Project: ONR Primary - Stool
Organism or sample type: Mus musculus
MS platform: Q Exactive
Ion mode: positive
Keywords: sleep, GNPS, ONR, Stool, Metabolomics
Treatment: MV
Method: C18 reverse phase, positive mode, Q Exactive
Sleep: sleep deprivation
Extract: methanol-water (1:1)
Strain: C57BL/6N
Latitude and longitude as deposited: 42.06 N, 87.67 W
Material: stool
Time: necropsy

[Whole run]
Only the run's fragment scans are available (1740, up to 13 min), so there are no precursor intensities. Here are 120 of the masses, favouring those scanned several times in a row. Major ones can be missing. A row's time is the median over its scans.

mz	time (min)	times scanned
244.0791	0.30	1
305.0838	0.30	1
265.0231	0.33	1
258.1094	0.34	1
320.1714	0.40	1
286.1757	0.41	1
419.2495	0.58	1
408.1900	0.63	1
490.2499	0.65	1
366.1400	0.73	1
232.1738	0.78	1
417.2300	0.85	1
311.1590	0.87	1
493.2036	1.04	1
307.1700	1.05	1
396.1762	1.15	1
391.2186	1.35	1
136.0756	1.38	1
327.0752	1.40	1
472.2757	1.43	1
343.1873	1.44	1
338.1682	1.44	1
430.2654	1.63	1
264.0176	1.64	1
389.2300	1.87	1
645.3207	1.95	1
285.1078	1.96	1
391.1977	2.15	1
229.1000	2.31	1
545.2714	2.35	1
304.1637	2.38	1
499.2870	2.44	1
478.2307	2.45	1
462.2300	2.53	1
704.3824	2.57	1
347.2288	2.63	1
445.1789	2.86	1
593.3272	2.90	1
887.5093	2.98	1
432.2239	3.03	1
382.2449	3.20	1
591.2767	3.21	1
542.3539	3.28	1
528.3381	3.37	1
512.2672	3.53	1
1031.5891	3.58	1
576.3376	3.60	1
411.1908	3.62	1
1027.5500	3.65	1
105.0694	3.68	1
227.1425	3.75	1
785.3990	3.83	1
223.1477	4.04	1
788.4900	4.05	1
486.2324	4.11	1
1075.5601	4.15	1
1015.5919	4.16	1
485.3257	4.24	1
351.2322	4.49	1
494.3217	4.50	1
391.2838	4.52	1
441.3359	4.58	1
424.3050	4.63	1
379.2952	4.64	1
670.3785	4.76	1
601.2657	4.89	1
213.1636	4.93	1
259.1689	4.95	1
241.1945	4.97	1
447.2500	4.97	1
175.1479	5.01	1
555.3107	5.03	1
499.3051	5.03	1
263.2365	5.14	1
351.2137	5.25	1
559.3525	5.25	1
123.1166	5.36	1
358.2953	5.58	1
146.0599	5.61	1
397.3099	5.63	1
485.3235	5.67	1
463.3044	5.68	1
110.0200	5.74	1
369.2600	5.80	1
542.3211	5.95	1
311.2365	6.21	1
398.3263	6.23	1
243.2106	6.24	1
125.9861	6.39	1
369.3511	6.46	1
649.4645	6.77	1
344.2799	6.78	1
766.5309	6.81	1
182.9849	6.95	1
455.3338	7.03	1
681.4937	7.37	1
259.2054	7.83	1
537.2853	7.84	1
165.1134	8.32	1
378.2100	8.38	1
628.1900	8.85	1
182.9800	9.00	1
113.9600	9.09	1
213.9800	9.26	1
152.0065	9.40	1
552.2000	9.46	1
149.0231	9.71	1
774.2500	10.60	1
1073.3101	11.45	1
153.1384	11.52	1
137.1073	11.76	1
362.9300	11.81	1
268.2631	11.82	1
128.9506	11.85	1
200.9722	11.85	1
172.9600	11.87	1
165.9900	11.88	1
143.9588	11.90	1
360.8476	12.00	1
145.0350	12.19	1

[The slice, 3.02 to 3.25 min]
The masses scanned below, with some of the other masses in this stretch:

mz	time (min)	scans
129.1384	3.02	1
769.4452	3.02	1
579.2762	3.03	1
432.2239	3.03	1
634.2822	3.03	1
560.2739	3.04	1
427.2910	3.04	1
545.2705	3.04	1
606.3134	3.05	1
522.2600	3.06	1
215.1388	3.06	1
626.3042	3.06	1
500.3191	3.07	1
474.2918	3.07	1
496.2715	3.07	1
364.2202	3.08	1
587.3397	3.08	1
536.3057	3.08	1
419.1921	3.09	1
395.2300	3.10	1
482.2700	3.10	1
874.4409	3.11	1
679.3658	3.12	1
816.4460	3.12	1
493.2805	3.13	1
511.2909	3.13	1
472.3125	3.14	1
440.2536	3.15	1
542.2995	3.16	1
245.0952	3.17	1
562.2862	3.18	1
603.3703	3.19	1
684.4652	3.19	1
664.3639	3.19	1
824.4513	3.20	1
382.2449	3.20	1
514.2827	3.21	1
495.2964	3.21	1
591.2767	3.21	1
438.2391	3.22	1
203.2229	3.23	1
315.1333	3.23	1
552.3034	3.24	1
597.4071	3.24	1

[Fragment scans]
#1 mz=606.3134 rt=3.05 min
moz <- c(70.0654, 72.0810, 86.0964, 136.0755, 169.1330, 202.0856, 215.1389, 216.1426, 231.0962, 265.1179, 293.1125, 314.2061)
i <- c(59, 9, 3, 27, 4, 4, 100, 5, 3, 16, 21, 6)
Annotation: Ion formula C29H44N5O9+; adduct and structure open. Estimated probability 0.98.
Peak assignments:
314.2061 C15H28N3O4+
293.1125 C14H17N2O5+
265.1179 C13H17N2O4+
215.1389 C10H19N2O3+
202.0856 C12H12NO2+
169.1330 C9H17N2O+
136.0755 C8H10NO+
72.0810 C4H10N+
70.0654 C4H8N+

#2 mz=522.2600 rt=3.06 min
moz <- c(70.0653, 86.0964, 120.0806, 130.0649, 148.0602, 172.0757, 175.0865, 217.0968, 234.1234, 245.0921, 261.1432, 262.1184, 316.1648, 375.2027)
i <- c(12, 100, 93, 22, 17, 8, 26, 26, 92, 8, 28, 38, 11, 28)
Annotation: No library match. Formula: undetermined. By mass alone: 130.0649 C9H8N+, 120.0806 C8H10N+, 86.0964 C5H12N+, 70.0653 C4H8N+. Commonly read as 130.0649 (indole methylene), 120.0806 (phenylalanine immonium), 86.0964 (leucine or isoleucine immonium), though other structures fit.

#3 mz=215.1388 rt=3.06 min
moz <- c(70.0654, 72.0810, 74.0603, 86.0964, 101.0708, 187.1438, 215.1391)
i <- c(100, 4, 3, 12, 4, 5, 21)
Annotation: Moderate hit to H-Pro-Val-OH, CC(C)C(NC(=O)C1CCCN1)C(=O)O; C10H18N2O3 as [M+H]+. The formula is firmer than the structure.
Peak assignments:
215.1391 C10H19N2O3+ (precursor)
187.1438 C9H19N2O2+
86.0964 C5H12N+
74.0603 C3H8NO+
72.0810 C4H10N+
70.0654 C4H8N+

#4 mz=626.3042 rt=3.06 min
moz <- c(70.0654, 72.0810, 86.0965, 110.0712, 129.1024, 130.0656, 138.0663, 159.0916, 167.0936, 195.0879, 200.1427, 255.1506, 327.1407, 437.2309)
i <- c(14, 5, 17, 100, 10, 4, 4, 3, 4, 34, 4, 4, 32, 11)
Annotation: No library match. Formula: undetermined. By mass alone: 129.1024 C6H13N2O+, 110.0712 C5H8N3+, 86.0965 C5H12N+, 70.0654 C4H8N+. Commonly read as 110.0712 (histidine immonium), 86.0965 (leucine or isoleucine immonium), though other structures fit.

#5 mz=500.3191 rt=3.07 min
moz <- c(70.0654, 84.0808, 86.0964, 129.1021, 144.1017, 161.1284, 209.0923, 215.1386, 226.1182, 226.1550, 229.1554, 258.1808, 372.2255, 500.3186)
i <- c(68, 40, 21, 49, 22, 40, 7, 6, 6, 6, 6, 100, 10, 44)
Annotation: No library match. Formula: undetermined. By mass alone: 161.1284 C7H17N2O2+, 144.1017 C7H14NO2+, 129.1021 C6H13N2O+, 86.0964 C5H12N+, 84.0808 C5H10N+, 70.0654 C4H8N+. Commonly read as 86.0964 (leucine or isoleucine immonium), 84.0808 (lysine or pipecolate immonium), 70.0654 (proline immonium), though other structures fit.

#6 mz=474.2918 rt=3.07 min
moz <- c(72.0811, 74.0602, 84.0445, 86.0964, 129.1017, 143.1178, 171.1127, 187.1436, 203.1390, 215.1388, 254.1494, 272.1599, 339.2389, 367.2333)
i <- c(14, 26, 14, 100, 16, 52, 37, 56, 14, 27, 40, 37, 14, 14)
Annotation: C21H40N5O7+; most likely C21H39N5O7 as [M+H]+. No structure assigned. Estimated probability 0.98.
Peak assignments:
367.2333 C18H31N4O4+
272.1599 C12H22N3O4+
254.1494 C12H20N3O3+
215.1388 C10H19N2O3+
203.1390 C9H19N2O3+
187.1436 C9H19N2O2+
171.1127 C8H15N2O2+
143.1178 C7H15N2O+
129.1017 C6H13N2O+
86.0964 C5H12N+
84.0445 C4H6NO+
74.0602 C3H8NO+
72.0811 C4H10N+

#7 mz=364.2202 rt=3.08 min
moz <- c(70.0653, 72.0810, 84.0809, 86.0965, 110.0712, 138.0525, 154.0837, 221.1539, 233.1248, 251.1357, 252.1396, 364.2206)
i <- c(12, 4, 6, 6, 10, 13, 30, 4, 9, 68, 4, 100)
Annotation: C17H31N3NaO4+; most likely C17H31N3O4 as [M+Na]+. No structure assigned. Estimated probability 0.96.
Structure candidates for C17H31N3O4 [M+Na]+, most likely first:
diprotin A, CCC(C)C(N)C(=O)N1CCCC1C(=O)NC(C(=O)O)C(C)CC: 0.13
none of these: 0.87
Peak assignments:
364.2206 C17H31N3NaO4+ (precursor)
251.1357 C11H20N2NaO3+
221.1539 C14H21O2+
154.0837 C6H13NNaO2+
138.0525 C5H9NNaO2+
110.0712 C5H8N3+
86.0965 C5H12N+
84.0809 C5H10N+
72.0810 C4H10N+
70.0653 C4H8N+

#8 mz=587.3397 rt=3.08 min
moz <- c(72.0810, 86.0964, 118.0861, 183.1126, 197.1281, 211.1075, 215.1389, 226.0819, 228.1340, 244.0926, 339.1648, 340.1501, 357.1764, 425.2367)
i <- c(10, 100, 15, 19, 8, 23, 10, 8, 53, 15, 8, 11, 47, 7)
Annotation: C26H47N6O9+; most likely C26H46N6O9 as [M+H]+. No structure assigned. Estimated probability 0.99. Class: Polypeptides.
Peak assignments:
357.1764 C15H25N4O6+
340.1501 C15H22N3O6+
244.0926 C9H14N3O5+
228.1340 C10H18N3O3+
226.0819 C9H12N3O4+
215.1389 C10H19N2O3+
211.1075 C10H15N2O3+
197.1281 C10H17N2O2+
183.1126 C9H15N2O2+
118.0861 C5H12NO2+
86.0964 C5H12N+
72.0810 C4H10N+

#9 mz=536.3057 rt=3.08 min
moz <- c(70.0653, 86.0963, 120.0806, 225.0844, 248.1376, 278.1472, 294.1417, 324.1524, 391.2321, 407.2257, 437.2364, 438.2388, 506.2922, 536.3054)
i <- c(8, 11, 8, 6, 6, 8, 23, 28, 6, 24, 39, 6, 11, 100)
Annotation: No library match. Formula: undetermined. By mass alone: 120.0806 C8H10N+, 86.0963 C5H12N+, 70.0653 C4H8N+. Commonly read as 120.0806 (phenylalanine immonium), 86.0963 (leucine or isoleucine immonium), 70.0653 (proline immonium), though other structures fit.

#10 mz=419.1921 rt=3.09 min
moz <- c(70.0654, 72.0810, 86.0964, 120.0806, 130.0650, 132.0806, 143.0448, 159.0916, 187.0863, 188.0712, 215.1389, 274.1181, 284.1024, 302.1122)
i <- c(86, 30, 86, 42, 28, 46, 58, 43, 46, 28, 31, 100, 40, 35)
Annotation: Tentatively CC(C)C(NC(=O)C(Cc1c[nH]c2ccccc12)NC(=O)C(N)CC(=O)O)C(=O)O or a related isomer (C20H26N4O6, [M+H]+). Estimated probability 0.58.
Peak assignments:
302.1122 C15H16N3O4+
284.1024 C15H14N3O3+
274.1181 C14H16N3O3+
215.1389 C10H19N2O3+
188.0712 C11H10NO2+
187.0863 C11H11N2O+
159.0916 C10H11N2+
143.0448 C5H7N2O3+
132.0806 C9H10N+
130.0650 C9H8N+
120.0806 C8H10N+
86.0964 C5H12N+
72.0810 C4H10N+
70.0654 C4H8N+

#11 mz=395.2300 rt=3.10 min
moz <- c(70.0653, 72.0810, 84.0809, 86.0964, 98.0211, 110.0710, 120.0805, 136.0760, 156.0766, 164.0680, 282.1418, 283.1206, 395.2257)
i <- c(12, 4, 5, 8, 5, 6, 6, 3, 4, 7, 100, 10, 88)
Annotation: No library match. Formula: undetermined. By mass alone: 120.0805 C8H10N+, 110.0710 C5H8N3+, 86.0964 C5H12N+, 70.0653 C4H8N+.

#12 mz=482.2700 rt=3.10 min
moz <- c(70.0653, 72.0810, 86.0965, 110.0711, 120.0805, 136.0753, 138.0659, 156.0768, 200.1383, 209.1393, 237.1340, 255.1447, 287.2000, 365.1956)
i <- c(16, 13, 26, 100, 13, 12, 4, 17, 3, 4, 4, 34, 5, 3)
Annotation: C21H36N7O6+; most likely C21H35N7O6 as [M+H]+. No structure assigned. Estimated probability 0.98.
Structure candidates for C21H35N7O6 [M+H]+, most likely first:
CCC(C)C(NC(=O)C(N)CC(N)=O)C(=O)NC(Cc1cnc[nH]1)C(=O)NC(C(=O)O)C(C)C (in silico): 0.07
CC(C)CC(NC(=O)C(N)CC(N)=O)C(=O)NC(Cc1cnc[nH]1)C(=O)NC(C(=O)O)C(C)C (in silico): 0.06
none of these: 0.87
Peak assignments:
255.1447 C11H19N4O3+
209.1393 C10H17N4O+
156.0768 C6H10N3O2+
136.0753 C8H10NO+
120.0805 C8H10N+
110.0711 C5H8N3+
86.0965 C5H12N+
72.0810 C4H10N+
70.0653 C4H8N+

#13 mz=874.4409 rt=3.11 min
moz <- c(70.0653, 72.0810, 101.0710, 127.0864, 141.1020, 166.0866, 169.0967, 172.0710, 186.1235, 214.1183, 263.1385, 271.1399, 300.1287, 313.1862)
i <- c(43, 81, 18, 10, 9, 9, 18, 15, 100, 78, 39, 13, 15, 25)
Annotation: Tentative composition C39H60N11O12+. Estimated probability 0.69.
Peak assignments:
300.1287 C10H22NO9+
271.1399 C11H19N4O4+
263.1385 C14H19N2O3+
214.1183 C9H16N3O3+
186.1235 C8H16N3O2+
172.0710 C6H10N3O3+
169.0967 C8H13N2O2+
166.0866 C9H12NO2+
141.1020 C7H13N2O+
127.0864 C6H11N2O+
101.0710 C4H9N2O+
72.0810 C4H10N+
70.0653 C4H8N+

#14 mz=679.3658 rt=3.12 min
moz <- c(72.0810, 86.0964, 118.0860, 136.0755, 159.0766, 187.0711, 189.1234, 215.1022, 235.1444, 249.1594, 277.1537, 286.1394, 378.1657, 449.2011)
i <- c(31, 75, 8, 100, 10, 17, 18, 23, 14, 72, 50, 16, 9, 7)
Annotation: C32H51N6O10+; most likely C32H50N6O10 as [M+H]+. No structure assigned. Estimated probability 0.97. Class: Polypeptides.
Peak assignments:
449.2011 C21H29N4O7+
378.1657 C18H24N3O6+
286.1394 C12H20N3O5+
277.1537 C15H21N2O3+
249.1594 C14H21N2O2+
235.1444 C13H19N2O2+
215.1022 C9H15N2O4+
189.1234 C8H17N2O3+
187.0711 C7H11N2O4+
159.0766 C6H11N2O3+
136.0755 C8H10NO+
118.0860 C5H12NO2+
86.0964 C5H12N+
72.0810 C4H10N+

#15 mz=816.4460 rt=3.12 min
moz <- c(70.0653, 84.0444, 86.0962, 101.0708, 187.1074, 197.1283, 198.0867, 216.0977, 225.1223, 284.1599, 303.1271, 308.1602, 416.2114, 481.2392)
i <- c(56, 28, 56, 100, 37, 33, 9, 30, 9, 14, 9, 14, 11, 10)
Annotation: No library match. Formula: undetermined. By mass alone: 101.0708 C4H9N2O+, 86.0962 C5H12N+, 84.0444 C4H6NO+, 70.0653 C4H8N+. Commonly read as 86.0962 (leucine or isoleucine immonium), 84.0444 (glutamate or glutamine fragment), 70.0653 (proline immonium), though other structures fit.

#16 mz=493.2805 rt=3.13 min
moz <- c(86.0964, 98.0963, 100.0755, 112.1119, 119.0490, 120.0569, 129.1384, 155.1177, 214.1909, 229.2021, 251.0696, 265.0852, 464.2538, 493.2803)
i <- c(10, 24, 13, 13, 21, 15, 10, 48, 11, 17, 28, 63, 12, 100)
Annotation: Tentatively O=C1C2c3cc(ccc3OC2c2ccc(O)cc2)C2CC(O)=NCCCN1CCCCNCCCN2 or a related isomer (C28H36N4O4, [M+H]+). Estimated probability 0.51.
Structure candidates for C28H36N4O4 [M+H]+, most likely first:
O=C1C2c3cc(ccc3OC2c2ccc(O)cc2)C2CC(O)=NCCCN1CCCCNCCCN2: 0.35
O=C1CC2NCCCNCCCCN(CCCN1)C(=O)C=Cc1ccc(O)c(c1)Oc1ccc2cc1: 0.12
O=C1CC2NCCCNCCCCN(CCCN1)C(=O)C1c3c(cccc32)OC1c1ccc(O)cc1: 0.11
O=C1CC2NCCCCNCCCN(CCCN1)C(=O)C1c3cc2ccc3OC1c1ccc(O)cc1: 0.06
none of these: 0.36
Peak assignments:
493.2803 C28H37N4O4+ (precursor)
464.2538 C27H34N3O4+
265.0852 C17H13O3+
251.0696 C16H11O3+
229.2021 C11H25N4O+
214.1909 C11H24N3O+
155.1177 C8H15N2O+
129.1384 C7H17N2+
120.0569 C8H8O+•
119.0490 C8H7O+
112.1119 C7H14N+
100.0755 C5H10NO+
98.0963 C6H12N+
86.0964 C5H12N+

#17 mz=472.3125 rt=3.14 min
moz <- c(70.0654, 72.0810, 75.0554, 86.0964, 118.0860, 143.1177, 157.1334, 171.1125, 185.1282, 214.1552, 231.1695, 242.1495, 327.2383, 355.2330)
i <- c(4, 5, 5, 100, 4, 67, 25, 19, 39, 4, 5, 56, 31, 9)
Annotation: C22H42N5O6+; most likely C22H41N5O6 as [M+H]+. No structure assigned. Estimated probability 0.93.
Peak assignments:
355.2330 C17H31N4O4+
327.2383 C16H31N4O3+
242.1495 C11H20N3O3+
231.1695 C11H23N2O3+
185.1282 C9H17N2O2+
171.1125 C8H15N2O2+
157.1334 C8H17N2O+
143.1177 C7H15N2O+
118.0860 C5H12NO2+
86.0964 C5H12N+
75.0554 C2H7N2O+
72.0810 C4H10N+
70.0654 C4H8N+

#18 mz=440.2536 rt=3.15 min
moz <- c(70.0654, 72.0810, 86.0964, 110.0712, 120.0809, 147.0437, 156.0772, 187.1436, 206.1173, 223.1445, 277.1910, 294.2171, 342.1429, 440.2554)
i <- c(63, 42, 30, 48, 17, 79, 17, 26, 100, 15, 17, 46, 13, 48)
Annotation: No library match. Candidate ion formulas, none certain: C25H34N3O4+ 0.78. The first would be C25H33N3O4 as [M+H]+. Assuming C25H34N3O4+: peaks explained: 294.2171 C16H28N3O2+, 277.1910 C16H25N2O2+, 223.1445 C12H19N2O2+, 206.1173 C12H16NO2+, 187.1436 C9H19N2O2+, 156.0772 C6H10N3O2+, 147.0437 C9H7O2+, 120.0809 C8H10N+, 110.0712 C5H8N3+, 86.0964 C5H12N+, 72.0810 C4H10N+, 70.0654 C4H8N+.

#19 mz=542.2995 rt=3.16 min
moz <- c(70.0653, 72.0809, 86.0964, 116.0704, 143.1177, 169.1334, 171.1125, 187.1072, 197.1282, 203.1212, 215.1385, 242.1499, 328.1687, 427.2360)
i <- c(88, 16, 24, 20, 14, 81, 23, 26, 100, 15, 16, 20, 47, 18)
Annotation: C25H44N5O6S+; most likely C25H43N5O6S as [M+H]+. No structure assigned. Estimated probability 0.76.
Peak assignments:
427.2360 C20H35N4O4S+
328.1687 C15H26N3O3S+
242.1499 C11H20N3O3+
215.1385 C10H19N2O3+
203.1212 C9H19N2OS+
197.1282 C10H17N2O2+
187.1072 C8H15N2O3+
171.1125 C8H15N2O2+
169.1334 C9H17N2O+
143.1177 C7H15N2O+
116.0704 C5H10NO2+
86.0964 C5H12N+
72.0809 C4H10N+
70.0653 C4H8N+

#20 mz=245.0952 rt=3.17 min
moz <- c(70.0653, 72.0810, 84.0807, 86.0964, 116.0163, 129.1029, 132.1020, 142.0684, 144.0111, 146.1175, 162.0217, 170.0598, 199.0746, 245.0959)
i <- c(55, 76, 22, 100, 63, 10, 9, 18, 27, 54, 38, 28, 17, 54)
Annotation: Tentative composition C10H17N2O3S+. Estimated probability 0.65.
Structure candidates for C10H18N2O4S [M+H-H2O]+, most likely first:
CCCCC(=O)NC(CS)C(=O)NCC(=O)O (in silico): 0.12
none of these: 0.88
Peak assignments:
245.0959 C10H17N2O3S+ (precursor)
162.0217 C5H8NO3S+
146.1175 C7H16NO2+
144.0111 C5H6NO2S+
142.0684 C7H12NS+
132.1020 C6H14NO2+
129.1029 C6H13N2O+
116.0163 C4H6NOS+
86.0964 C5H12N+
84.0807 C5H10N+
72.0810 C4H10N+
70.0653 C4H8N+

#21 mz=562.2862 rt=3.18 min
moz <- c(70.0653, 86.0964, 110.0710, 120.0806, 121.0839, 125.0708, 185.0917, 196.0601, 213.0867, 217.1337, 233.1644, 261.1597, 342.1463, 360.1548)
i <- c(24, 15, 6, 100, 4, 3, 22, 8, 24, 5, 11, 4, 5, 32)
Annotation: C27H40N5O8+; most likely C27H39N5O8 as [M+H]+. No structure assigned. Estimated probability 0.97.
Peak assignments:
360.1548 C18H22N3O5+
233.1644 C14H21N2O+
217.1337 C13H17N2O+
213.0867 C9H13N2O4+
196.0601 C9H10NO4+
185.0917 C8H13N2O3+
120.0806 C8H10N+
110.0710 C5H8N3+
86.0964 C5H12N+
70.0653 C4H8N+

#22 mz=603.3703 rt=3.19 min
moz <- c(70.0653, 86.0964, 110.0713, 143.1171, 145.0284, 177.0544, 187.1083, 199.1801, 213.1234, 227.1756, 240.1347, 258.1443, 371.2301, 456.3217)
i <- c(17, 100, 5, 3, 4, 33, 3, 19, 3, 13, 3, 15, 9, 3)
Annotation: Tentative composition C27H51N6O9+. Estimated probability 0.54.
Peak assignments:
258.1443 C11H20N3O4+
227.1756 C12H23N2O2+
199.1801 C11H23N2O+
177.0544 C10H9O3+
145.0284 C9H5O2+
110.0713 C5H8N3+
86.0964 C5H12N+
70.0653 C4H8N+

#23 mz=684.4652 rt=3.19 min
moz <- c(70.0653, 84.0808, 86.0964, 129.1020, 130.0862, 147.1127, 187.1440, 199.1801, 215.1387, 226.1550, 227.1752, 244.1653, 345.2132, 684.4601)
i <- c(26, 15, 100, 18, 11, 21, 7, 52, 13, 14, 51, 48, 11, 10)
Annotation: Ion formula C33H62N7O8+; adduct and structure open. Estimated probability 0.96.
Peak assignments:
684.4601 C33H62N7O8+ (precursor)
345.2132 C15H29N4O5+
244.1653 C11H22N3O3+
227.1752 C12H23N2O2+
226.1550 C11H20N3O2+
215.1387 C10H19N2O3+
199.1801 C11H23N2O+
187.1440 C9H19N2O2+
147.1127 C6H15N2O2+
130.0862 C6H12NO2+
129.1020 C6H13N2O+
86.0964 C5H12N+
84.0808 C5H10N+
70.0653 C4H8N+

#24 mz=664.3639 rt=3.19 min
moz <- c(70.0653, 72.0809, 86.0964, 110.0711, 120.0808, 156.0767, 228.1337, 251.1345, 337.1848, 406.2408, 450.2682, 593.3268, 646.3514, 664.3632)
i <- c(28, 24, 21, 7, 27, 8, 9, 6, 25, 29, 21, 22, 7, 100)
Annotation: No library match. Formula: undetermined. By mass alone: 156.0767 C6H10N3O2+, 120.0808 C8H10N+, 110.0711 C5H8N3+, 86.0964 C5H12N+, 72.0809 C4H10N+, 70.0653 C4H8N+. Commonly read as 120.0808 (phenylalanine immonium), 110.0711 (histidine immonium), 86.0964 (leucine or isoleucine immonium), though other structures fit.

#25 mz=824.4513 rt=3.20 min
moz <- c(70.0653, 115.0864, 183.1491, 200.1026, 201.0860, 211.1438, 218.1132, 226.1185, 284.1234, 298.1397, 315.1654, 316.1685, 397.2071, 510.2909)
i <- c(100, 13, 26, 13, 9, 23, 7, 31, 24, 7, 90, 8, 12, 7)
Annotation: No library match. Formula: undetermined. By mass alone: 115.0864 C5H11N2O+, 70.0653 C4H8N+. Commonly read as 70.0653 (proline immonium), though other structures fit.

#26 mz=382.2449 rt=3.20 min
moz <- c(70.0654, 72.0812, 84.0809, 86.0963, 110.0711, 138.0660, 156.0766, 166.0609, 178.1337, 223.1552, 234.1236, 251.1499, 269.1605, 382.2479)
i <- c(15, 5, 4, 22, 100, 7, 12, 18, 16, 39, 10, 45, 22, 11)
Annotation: C18H32N5O4+; most likely C18H31N5O4 as [M+H]+. No structure assigned. Estimated probability 0.98.
Structure candidates for C18H31N5O4 [M+H]+, most likely first:
CC(C)CC(N)C(=O)NC(Cc1cnc[nH]1)C(=O)NC(CC(C)C)C(=O)O: 0.15
CCC(C)C(NC(=O)C(Cc1cnc[nH]1)NC(=O)C(N)CC(C)C)C(=O)O: 0.09
CCC(C)C(N)C(=O)NC(Cc1cnc[nH]1)C(=O)NC(CC(C)C)C(=O)O: 0.05
CCC(C)C(N)C(=O)NC(Cc1cnc[nH]1)C(=O)NC(C(=O)O)C(C)CC: 0.04
none of these: 0.67
Peak assignments:
382.2479 C18H32N5O4+ (precursor)
269.1605 C12H21N4O3+
251.1499 C12H19N4O2+
234.1236 C12H16N3O2+
223.1552 C11H19N4O+
178.1337 C10H16N3+
166.0609 C7H8N3O2+
156.0766 C6H10N3O2+
138.0660 C6H8N3O+
110.0711 C5H8N3+
86.0963 C5H12N+
84.0809 C5H10N+
72.0812 C4H10N+
70.0654 C4H8N+

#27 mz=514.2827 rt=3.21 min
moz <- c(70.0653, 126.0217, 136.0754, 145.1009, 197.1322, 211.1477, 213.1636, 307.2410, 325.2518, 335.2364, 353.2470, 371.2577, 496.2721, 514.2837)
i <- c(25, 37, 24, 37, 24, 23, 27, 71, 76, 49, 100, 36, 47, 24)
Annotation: Ion formula C26H44NO7S+; adduct and structure open. Estimated probability 0.99.
Peak assignments:
514.2837 C26H44NO7S+ (precursor)
496.2721 C26H42NO6S+
371.2577 C24H35O3+
353.2470 C24H33O2+
335.2364 C24H31O+
325.2518 C23H33O+
307.2410 C23H31+
213.1636 C16H21+
211.1477 C16H19+
197.1322 C15H17+
145.1009 C11H13+
136.0754 C8H10NO+
126.0217 C2H8NO3S+
70.0653 C4H8N+

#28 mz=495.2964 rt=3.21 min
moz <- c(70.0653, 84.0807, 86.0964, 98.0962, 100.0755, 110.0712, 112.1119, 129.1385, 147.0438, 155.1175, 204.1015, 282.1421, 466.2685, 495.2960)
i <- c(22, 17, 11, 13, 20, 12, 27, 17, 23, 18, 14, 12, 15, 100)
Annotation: Tentatively O=C1CC(c2ccc(O)cc2)NCCCNCCCCN(C(=O)C=Cc2ccc(O)cc2)CCCN1 or a related isomer (C28H38N4O4, [M+H]+). Estimated probability 0.51.
Structure candidates for C28H38N4O4 [M+H]+, most likely first:
O=C1CC(c2ccc(O)cc2)NCCCNCCCCN(C(=O)C=Cc2ccc(O)cc2)CCCN1: 0.40
none of these: 0.60
Peak assignments:
495.2960 C28H39N4O4+ (precursor)
466.2685 C27H36N3O4+
204.1015 C12H14NO2+
155.1175 C8H15N2O+
147.0438 C9H7O2+
129.1385 C7H17N2+
112.1119 C7H14N+
110.0712 C5H8N3+
100.0755 C5H10NO+
98.0962 C6H12N+
86.0964 C5H12N+
84.0807 C5H10N+
70.0653 C4H8N+

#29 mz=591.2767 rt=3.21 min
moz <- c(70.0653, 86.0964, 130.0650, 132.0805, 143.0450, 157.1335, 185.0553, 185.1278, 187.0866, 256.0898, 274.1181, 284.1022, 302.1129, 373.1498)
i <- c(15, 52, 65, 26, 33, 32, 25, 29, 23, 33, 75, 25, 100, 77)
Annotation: Tentative composition C27H39N6O9+. Estimated probability 0.59. Class: Polypeptides.
Peak assignments:
302.1129 C15H16N3O4+
284.1022 C15H14N3O3+
274.1181 C14H16N3O3+
187.0866 C11H11N2O+
185.1278 C9H17N2O2+
185.0553 C7H9N2O4+
157.1335 C8H17N2O+
143.0450 C5H7N2O3+
132.0805 C9H10N+
130.0650 C9H8N+
86.0964 C5H12N+
70.0653 C4H8N+

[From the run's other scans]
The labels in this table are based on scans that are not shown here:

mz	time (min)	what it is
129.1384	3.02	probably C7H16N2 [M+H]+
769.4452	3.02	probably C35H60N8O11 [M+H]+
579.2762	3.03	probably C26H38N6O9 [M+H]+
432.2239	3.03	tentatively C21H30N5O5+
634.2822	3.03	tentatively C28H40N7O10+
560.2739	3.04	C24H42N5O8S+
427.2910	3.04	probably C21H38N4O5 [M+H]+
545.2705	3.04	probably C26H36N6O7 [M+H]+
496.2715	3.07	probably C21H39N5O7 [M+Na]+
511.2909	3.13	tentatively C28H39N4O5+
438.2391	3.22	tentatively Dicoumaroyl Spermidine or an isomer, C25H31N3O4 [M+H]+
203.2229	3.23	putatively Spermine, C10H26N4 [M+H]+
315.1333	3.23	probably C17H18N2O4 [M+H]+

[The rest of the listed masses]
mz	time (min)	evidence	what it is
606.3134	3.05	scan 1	C29H44N5O9+
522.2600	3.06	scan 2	no label
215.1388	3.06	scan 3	tentatively H-Pro-Val-OH or an isomer, C10H18N2O3 [M+H]+
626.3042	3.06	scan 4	no label
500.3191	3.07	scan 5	no label
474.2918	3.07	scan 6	probably C21H39N5O7 [M+H]+
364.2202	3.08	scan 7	probably C17H31N3O4 [M+Na]+
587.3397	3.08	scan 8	probably C26H46N6O9 [M+H]+
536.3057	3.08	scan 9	no label
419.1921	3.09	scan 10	tentatively CC(C)C(NC(=O)C(Cc1c[nH]c2ccccc12)NC(=O)C(N)CC(=O)O)C(=O)O or an isomer, C20H26N4O6 [M+H]+
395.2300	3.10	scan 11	no label
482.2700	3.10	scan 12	probably C21H35N7O6 [M+H]+
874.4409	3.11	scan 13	tentatively C39H60N11O12+
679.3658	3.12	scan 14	probably C32H50N6O10 [M+H]+
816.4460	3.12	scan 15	no label
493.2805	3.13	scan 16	tentatively O=C1C2c3cc(ccc3OC2c2ccc(O)cc2)C2CC(O)=NCCCN1CCCCNCCCN2 or an isomer, C28H36N4O4 [M+H]+
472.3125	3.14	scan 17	probably C22H41N5O6 [M+H]+
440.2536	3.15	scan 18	no label
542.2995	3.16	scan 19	probably C25H43N5O6S [M+H]+
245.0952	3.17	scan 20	tentatively C10H17N2O3S+
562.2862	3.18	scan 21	probably C27H39N5O8 [M+H]+
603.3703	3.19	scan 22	tentatively C27H51N6O9+
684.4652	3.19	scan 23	C33H62N7O8+
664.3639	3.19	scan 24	no label
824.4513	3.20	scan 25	no label
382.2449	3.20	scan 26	probably C18H31N5O4 [M+H]+
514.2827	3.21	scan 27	C26H44NO7S+
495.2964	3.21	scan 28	tentatively O=C1CC(c2ccc(O)cc2)NCCCNCCCCN(C(=O)C=Cc2ccc(O)cc2)CCCN1 or an isomer, C28H38N4O4 [M+H]+
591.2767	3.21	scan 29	tentatively C27H39N6O9+
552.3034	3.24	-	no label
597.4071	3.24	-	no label